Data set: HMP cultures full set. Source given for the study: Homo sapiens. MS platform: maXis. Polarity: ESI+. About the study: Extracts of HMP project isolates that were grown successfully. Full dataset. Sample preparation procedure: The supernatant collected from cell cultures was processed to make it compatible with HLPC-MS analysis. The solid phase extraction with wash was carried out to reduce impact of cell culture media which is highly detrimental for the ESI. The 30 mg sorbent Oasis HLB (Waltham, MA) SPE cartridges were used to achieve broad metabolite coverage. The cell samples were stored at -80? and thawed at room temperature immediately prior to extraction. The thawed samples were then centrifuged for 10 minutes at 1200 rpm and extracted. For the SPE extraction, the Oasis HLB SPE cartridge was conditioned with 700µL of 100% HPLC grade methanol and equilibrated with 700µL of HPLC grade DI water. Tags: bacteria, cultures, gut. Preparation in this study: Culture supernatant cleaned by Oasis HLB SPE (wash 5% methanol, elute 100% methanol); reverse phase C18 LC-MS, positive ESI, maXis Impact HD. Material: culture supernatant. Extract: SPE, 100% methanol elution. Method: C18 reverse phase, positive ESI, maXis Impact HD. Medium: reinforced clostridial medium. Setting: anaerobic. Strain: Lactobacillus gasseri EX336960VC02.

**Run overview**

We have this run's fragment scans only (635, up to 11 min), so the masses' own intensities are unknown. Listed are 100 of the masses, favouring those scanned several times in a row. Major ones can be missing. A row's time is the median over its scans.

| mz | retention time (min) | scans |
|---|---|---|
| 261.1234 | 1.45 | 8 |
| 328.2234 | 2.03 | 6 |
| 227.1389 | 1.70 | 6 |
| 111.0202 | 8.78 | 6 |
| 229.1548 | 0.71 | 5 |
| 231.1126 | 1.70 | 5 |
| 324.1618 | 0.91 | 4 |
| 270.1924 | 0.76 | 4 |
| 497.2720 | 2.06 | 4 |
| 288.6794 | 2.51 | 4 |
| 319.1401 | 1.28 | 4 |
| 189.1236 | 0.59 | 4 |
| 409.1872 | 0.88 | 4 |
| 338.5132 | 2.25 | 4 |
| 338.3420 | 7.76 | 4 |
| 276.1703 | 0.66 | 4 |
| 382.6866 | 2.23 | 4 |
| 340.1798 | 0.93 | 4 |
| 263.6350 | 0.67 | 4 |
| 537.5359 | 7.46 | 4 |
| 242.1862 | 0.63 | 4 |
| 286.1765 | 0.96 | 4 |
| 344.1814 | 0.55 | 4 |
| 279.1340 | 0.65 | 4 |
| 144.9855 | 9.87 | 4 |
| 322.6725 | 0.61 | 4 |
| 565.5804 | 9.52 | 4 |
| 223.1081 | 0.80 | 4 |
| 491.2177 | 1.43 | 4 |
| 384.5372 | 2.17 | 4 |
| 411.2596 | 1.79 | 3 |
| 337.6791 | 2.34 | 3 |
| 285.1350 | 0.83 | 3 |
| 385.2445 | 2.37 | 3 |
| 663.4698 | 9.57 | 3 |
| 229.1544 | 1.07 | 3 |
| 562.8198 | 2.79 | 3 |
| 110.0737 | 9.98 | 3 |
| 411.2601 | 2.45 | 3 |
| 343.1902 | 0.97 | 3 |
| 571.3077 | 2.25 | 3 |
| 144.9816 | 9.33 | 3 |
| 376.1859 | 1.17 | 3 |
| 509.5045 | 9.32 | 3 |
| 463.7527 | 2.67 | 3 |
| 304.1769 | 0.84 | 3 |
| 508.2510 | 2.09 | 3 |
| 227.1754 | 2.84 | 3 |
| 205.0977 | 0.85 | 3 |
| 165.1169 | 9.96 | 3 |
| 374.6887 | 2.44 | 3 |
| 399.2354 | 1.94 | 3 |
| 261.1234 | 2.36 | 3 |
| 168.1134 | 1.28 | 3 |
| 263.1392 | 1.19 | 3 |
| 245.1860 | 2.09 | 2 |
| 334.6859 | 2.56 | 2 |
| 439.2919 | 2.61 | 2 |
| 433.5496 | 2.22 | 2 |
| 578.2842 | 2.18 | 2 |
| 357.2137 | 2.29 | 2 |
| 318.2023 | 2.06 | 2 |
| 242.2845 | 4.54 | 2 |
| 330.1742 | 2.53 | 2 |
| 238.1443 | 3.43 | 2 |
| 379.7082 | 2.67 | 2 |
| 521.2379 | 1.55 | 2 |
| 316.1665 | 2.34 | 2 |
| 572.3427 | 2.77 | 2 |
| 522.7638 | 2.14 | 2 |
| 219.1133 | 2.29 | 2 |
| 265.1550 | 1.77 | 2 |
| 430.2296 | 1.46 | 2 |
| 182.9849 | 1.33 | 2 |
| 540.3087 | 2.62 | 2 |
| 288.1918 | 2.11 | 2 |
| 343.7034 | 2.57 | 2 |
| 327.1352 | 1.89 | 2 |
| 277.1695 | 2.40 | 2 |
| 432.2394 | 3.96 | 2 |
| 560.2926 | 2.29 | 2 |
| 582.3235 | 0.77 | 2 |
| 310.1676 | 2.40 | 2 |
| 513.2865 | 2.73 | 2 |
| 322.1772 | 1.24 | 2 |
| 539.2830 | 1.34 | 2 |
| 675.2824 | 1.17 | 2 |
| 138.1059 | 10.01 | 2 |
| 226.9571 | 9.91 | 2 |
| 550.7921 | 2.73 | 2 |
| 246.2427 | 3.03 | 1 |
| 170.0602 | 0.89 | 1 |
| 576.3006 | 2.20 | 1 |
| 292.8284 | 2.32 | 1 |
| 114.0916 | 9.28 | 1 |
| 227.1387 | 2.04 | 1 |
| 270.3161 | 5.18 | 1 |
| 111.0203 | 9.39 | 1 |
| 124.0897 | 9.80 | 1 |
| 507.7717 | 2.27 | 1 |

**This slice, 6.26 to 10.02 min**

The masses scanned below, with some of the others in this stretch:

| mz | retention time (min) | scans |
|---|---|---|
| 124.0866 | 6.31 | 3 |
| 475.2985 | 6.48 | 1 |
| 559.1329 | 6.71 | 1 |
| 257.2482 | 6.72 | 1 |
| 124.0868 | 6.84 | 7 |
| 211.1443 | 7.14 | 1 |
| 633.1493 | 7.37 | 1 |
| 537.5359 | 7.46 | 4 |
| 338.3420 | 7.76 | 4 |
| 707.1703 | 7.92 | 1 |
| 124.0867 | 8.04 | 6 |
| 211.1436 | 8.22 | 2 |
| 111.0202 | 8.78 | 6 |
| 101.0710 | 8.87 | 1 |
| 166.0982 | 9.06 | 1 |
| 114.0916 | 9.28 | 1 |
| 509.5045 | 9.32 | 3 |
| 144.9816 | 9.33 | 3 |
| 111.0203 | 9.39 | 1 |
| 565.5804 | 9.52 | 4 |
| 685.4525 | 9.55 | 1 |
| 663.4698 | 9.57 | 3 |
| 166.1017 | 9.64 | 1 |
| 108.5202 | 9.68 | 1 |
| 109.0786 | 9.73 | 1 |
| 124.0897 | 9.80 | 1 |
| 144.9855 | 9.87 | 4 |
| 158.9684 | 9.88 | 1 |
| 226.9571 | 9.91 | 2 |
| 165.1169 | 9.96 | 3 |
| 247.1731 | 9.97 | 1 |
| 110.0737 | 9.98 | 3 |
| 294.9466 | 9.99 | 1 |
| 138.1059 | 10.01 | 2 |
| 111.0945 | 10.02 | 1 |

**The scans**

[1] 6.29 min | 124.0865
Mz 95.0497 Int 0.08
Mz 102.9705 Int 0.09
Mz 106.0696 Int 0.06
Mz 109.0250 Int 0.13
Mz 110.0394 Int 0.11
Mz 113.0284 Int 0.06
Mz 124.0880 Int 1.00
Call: Composition C6H10N3+; not identified further. A better scan would help confirm this.

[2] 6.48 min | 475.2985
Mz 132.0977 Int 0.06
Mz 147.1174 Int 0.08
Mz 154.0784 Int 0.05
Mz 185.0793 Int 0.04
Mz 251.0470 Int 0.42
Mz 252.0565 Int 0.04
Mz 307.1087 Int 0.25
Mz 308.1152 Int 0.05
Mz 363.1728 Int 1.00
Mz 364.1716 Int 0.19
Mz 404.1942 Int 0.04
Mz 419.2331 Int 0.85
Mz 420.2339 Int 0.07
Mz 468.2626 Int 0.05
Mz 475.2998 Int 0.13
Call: Tentatively bis(2,4-ditert-butylphenyl) hydrogen phosphate, CC(C)(C)c1ccc(OP(=O)(O)Oc2ccc(C(C)(C)C)cc2C(C)(C)C)c(C(C)(C)C)c1 (C28H43O4P, [M+H]+). Confidence 0.55. Likely class: Organic phosphoric acids and derivatives.
Ranked candidates for C28H43O4P [M+H]+: bis(2,4-ditert-butylphenyl) hydrogen phosphate, CC(C)(C)c1ccc(OP(=O)(O)Oc2ccc(C(C)(C)C)cc2C(C)(C)C)c(C(C)(C)C)c1, p=55% | not listed, p=45%

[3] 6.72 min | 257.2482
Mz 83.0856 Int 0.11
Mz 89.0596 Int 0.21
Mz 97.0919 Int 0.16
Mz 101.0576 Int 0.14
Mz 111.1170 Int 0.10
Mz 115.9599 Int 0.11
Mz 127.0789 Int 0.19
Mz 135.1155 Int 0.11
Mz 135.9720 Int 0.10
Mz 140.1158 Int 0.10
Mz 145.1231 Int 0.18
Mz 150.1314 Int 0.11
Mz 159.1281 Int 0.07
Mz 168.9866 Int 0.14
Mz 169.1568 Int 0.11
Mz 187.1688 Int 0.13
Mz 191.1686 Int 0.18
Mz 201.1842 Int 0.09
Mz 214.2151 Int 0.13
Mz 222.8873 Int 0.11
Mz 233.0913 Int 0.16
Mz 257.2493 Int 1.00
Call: Precursor loses C4H8 to 201.1842. Fragments with one fitting formula: 145.1231 C8H17O2+, 111.1170 C8H15+, 89.0596 C4H9O2+, 83.0856 C6H11+. Possible markers: 89.0596 (polyethylene glycol unit).

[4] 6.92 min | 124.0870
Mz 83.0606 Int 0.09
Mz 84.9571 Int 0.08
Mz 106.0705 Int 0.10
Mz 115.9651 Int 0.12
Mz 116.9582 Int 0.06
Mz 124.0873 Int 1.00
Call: Best ion formula, uncertain: C6H10N3+.

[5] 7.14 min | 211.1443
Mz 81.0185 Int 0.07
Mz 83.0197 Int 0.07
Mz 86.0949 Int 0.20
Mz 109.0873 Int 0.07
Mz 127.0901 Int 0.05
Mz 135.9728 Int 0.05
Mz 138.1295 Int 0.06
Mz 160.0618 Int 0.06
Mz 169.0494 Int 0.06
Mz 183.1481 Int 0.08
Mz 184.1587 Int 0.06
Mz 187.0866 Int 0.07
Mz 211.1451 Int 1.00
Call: Ion C11H19N2O2+, likely [M+H]+ of C11H18N2O2; structure open.

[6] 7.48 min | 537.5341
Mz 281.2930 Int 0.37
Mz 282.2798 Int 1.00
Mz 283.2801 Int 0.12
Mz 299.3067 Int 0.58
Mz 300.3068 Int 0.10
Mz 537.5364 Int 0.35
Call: Tentatively N-[2-(hexadecanoylamino)ethyl]hexadecanamide, CCCCCCCCCCCCCCCC(=O)NCCNC(=O)CCCCCCCCCCCCCCC or a related isomer (C34H68N2O2, [M+H]+). Confidence 0.67. Likely class: Fatty Acyls.

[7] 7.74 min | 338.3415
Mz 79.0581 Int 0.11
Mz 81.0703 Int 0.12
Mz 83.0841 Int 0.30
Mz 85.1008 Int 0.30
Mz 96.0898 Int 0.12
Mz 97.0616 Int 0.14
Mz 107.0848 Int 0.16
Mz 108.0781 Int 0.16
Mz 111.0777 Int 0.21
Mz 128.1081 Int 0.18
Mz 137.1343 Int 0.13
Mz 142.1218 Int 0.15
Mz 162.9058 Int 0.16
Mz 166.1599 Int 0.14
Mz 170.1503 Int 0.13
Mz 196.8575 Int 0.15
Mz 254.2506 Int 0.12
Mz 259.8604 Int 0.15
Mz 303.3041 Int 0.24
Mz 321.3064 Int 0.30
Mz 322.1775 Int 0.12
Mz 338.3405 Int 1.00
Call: Best ion formula, uncertain: C22H44NO+.

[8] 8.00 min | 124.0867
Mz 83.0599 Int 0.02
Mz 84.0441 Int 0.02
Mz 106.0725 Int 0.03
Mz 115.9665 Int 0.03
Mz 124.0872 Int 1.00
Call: Composition C6H10N3+; not identified further. A better scan would help confirm this.

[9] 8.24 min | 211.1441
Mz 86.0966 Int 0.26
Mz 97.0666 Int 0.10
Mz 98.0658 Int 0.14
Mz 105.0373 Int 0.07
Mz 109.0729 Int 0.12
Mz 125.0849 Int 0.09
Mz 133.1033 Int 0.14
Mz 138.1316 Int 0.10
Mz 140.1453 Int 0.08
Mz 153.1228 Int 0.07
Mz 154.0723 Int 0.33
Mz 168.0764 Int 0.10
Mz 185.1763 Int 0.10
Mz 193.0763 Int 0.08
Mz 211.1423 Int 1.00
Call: Ion C11H19N2O2+, likely [M+H]+ of C11H18N2O2; structure open.

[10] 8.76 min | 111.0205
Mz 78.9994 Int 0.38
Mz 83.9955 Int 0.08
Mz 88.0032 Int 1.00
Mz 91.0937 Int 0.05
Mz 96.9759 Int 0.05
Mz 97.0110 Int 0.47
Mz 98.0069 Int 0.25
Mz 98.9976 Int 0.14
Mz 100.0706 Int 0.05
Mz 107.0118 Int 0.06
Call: Best ion formula, uncertain: C2H8O3P+. A better scan would help confirm this. Some main peaks are unassigned, so the spectrum may be mixed.

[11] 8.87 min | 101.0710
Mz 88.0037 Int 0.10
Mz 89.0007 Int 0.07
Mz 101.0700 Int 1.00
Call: Best ion formula, uncertain: C4H9N2O+.

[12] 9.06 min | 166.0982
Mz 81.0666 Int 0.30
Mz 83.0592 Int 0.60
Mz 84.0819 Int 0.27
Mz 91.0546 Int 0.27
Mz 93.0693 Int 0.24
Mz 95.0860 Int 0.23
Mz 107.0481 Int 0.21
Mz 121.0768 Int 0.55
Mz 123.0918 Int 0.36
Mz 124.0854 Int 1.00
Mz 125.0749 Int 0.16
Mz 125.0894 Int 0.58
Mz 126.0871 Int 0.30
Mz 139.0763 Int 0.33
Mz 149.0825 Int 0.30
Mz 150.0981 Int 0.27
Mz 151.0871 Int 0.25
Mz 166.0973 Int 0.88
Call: Best ion formula, uncertain: C8H12N3O+. A better scan would help confirm this. Confidence 0.71.

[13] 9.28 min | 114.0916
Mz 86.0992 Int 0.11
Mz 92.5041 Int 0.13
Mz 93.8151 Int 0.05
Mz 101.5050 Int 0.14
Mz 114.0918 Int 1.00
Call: Composition C6H12NO+; not identified further. A better scan would help confirm this.

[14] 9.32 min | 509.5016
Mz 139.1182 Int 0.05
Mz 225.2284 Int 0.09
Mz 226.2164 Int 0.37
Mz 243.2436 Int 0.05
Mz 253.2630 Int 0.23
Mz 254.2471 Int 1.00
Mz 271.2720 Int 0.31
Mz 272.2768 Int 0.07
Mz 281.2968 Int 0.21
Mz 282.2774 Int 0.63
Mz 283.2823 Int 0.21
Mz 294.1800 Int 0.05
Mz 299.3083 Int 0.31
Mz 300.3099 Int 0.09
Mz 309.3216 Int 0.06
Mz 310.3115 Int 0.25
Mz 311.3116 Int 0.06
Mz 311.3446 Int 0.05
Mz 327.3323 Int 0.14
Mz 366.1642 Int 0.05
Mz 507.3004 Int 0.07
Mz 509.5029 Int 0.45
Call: Best ion formula, uncertain: C32H65N2O2+. A better scan would help confirm this. Confidence 0.66.

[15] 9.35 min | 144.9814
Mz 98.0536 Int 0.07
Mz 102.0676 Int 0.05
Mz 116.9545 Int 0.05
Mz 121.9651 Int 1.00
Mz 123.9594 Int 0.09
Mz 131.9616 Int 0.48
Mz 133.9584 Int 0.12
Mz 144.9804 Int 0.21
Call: Likely inorganic or metal-containing ion. Confidence 0.80.

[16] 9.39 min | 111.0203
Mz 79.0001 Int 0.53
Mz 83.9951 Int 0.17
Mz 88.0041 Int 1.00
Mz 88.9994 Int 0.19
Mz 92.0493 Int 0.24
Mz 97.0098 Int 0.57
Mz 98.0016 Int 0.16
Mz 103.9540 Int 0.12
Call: Best ion formula, uncertain: C2H8O3P+. A better scan would help confirm this. Some main peaks are unassigned, so the spectrum may be mixed.

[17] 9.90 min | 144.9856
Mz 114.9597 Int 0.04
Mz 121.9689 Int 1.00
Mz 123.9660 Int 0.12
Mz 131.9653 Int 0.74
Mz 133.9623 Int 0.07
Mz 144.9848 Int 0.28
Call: Likely inorganic or metal-containing ion. A better scan would help confirm this. Confidence 0.62.

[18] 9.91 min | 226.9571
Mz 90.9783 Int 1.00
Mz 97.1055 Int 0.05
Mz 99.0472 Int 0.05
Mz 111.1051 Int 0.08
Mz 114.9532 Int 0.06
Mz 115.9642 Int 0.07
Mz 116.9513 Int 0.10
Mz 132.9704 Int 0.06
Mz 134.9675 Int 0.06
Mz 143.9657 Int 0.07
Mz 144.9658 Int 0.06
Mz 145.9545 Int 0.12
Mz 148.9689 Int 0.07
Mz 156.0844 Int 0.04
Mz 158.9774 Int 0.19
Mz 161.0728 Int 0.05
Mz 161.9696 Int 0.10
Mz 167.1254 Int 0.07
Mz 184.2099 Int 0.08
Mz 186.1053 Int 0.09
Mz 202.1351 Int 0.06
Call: Best ion formula, uncertain: C4H5Cl2N4OS+. A better scan would help confirm this. Some main peaks are unassigned, so the spectrum may be mixed.

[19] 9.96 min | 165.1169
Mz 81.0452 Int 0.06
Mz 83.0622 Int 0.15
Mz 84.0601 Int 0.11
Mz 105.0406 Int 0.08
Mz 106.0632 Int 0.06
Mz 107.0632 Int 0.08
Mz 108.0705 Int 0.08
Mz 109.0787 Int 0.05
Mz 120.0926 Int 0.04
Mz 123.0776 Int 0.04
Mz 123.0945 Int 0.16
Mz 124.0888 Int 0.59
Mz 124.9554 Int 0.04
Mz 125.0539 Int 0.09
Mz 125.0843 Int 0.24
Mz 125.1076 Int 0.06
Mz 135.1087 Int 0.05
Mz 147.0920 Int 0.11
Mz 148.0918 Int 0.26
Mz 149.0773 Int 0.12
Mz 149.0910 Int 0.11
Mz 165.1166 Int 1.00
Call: Unknown.

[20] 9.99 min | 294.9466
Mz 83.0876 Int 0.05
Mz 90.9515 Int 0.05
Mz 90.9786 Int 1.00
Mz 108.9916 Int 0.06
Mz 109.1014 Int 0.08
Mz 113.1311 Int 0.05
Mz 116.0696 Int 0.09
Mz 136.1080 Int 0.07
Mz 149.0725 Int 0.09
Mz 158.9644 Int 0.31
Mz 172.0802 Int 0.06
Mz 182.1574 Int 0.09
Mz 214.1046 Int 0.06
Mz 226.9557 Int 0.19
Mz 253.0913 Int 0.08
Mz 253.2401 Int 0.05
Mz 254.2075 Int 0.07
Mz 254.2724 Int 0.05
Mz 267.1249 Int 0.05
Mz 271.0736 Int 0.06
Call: No annotation.

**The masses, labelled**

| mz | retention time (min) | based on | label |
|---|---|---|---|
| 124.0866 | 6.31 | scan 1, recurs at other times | probably C6H10N3+ (perhaps background, or a peak's tail) |
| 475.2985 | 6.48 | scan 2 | tentatively bis(2,4-ditert-butylphenyl) hydrogen phosphate, C28H43O4P [M+H]+, usually a lab contaminant |
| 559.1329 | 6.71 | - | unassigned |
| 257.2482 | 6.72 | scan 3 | unassigned |
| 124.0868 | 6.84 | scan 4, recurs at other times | tentatively C6H10N3+ (perhaps background, or a peak's tail) |
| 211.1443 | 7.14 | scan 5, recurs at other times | probably C11H18N2O2 [M+H]+ (perhaps background, or a peak's tail) |
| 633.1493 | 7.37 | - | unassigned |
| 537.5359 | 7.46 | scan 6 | tentatively N-[2-(hexadecanoylamino)ethyl]hexadecanamide or an isomer, C34H68N2O2 [M+H]+, usually a lab contaminant |
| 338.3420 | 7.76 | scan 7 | tentatively C22H44NO+ |
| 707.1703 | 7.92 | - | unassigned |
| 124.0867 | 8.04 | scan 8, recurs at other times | probably C6H10N3+ (perhaps background, or a peak's tail) |
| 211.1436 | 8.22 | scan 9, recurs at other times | probably C11H18N2O2 [M+H]+ (perhaps background, or a peak's tail) |
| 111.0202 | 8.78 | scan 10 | tentatively C2H8O3P+ (the spectrum may be mixed) |
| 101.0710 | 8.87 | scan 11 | tentatively C4H9N2O+ |
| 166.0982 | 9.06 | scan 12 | tentatively C8H12N3O+ |
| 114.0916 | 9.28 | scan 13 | probably C6H12NO+ |
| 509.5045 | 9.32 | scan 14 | tentatively C32H65N2O2+ |
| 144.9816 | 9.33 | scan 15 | probably an inorganic or metal-containing ion |
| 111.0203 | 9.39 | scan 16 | tentatively C2H8O3P+ (the spectrum may be mixed) |
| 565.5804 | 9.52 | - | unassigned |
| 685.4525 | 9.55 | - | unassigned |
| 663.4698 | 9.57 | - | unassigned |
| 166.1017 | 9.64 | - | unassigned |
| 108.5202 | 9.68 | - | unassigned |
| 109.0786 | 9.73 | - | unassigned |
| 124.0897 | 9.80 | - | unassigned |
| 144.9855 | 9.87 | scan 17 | probably an inorganic or metal-containing ion |
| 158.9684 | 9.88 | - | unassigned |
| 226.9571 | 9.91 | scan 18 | tentatively C4H5Cl2N4OS+ (the spectrum may be mixed) |
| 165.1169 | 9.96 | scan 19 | unassigned |
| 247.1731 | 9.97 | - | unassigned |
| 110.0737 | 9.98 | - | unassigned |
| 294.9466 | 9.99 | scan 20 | unassigned |
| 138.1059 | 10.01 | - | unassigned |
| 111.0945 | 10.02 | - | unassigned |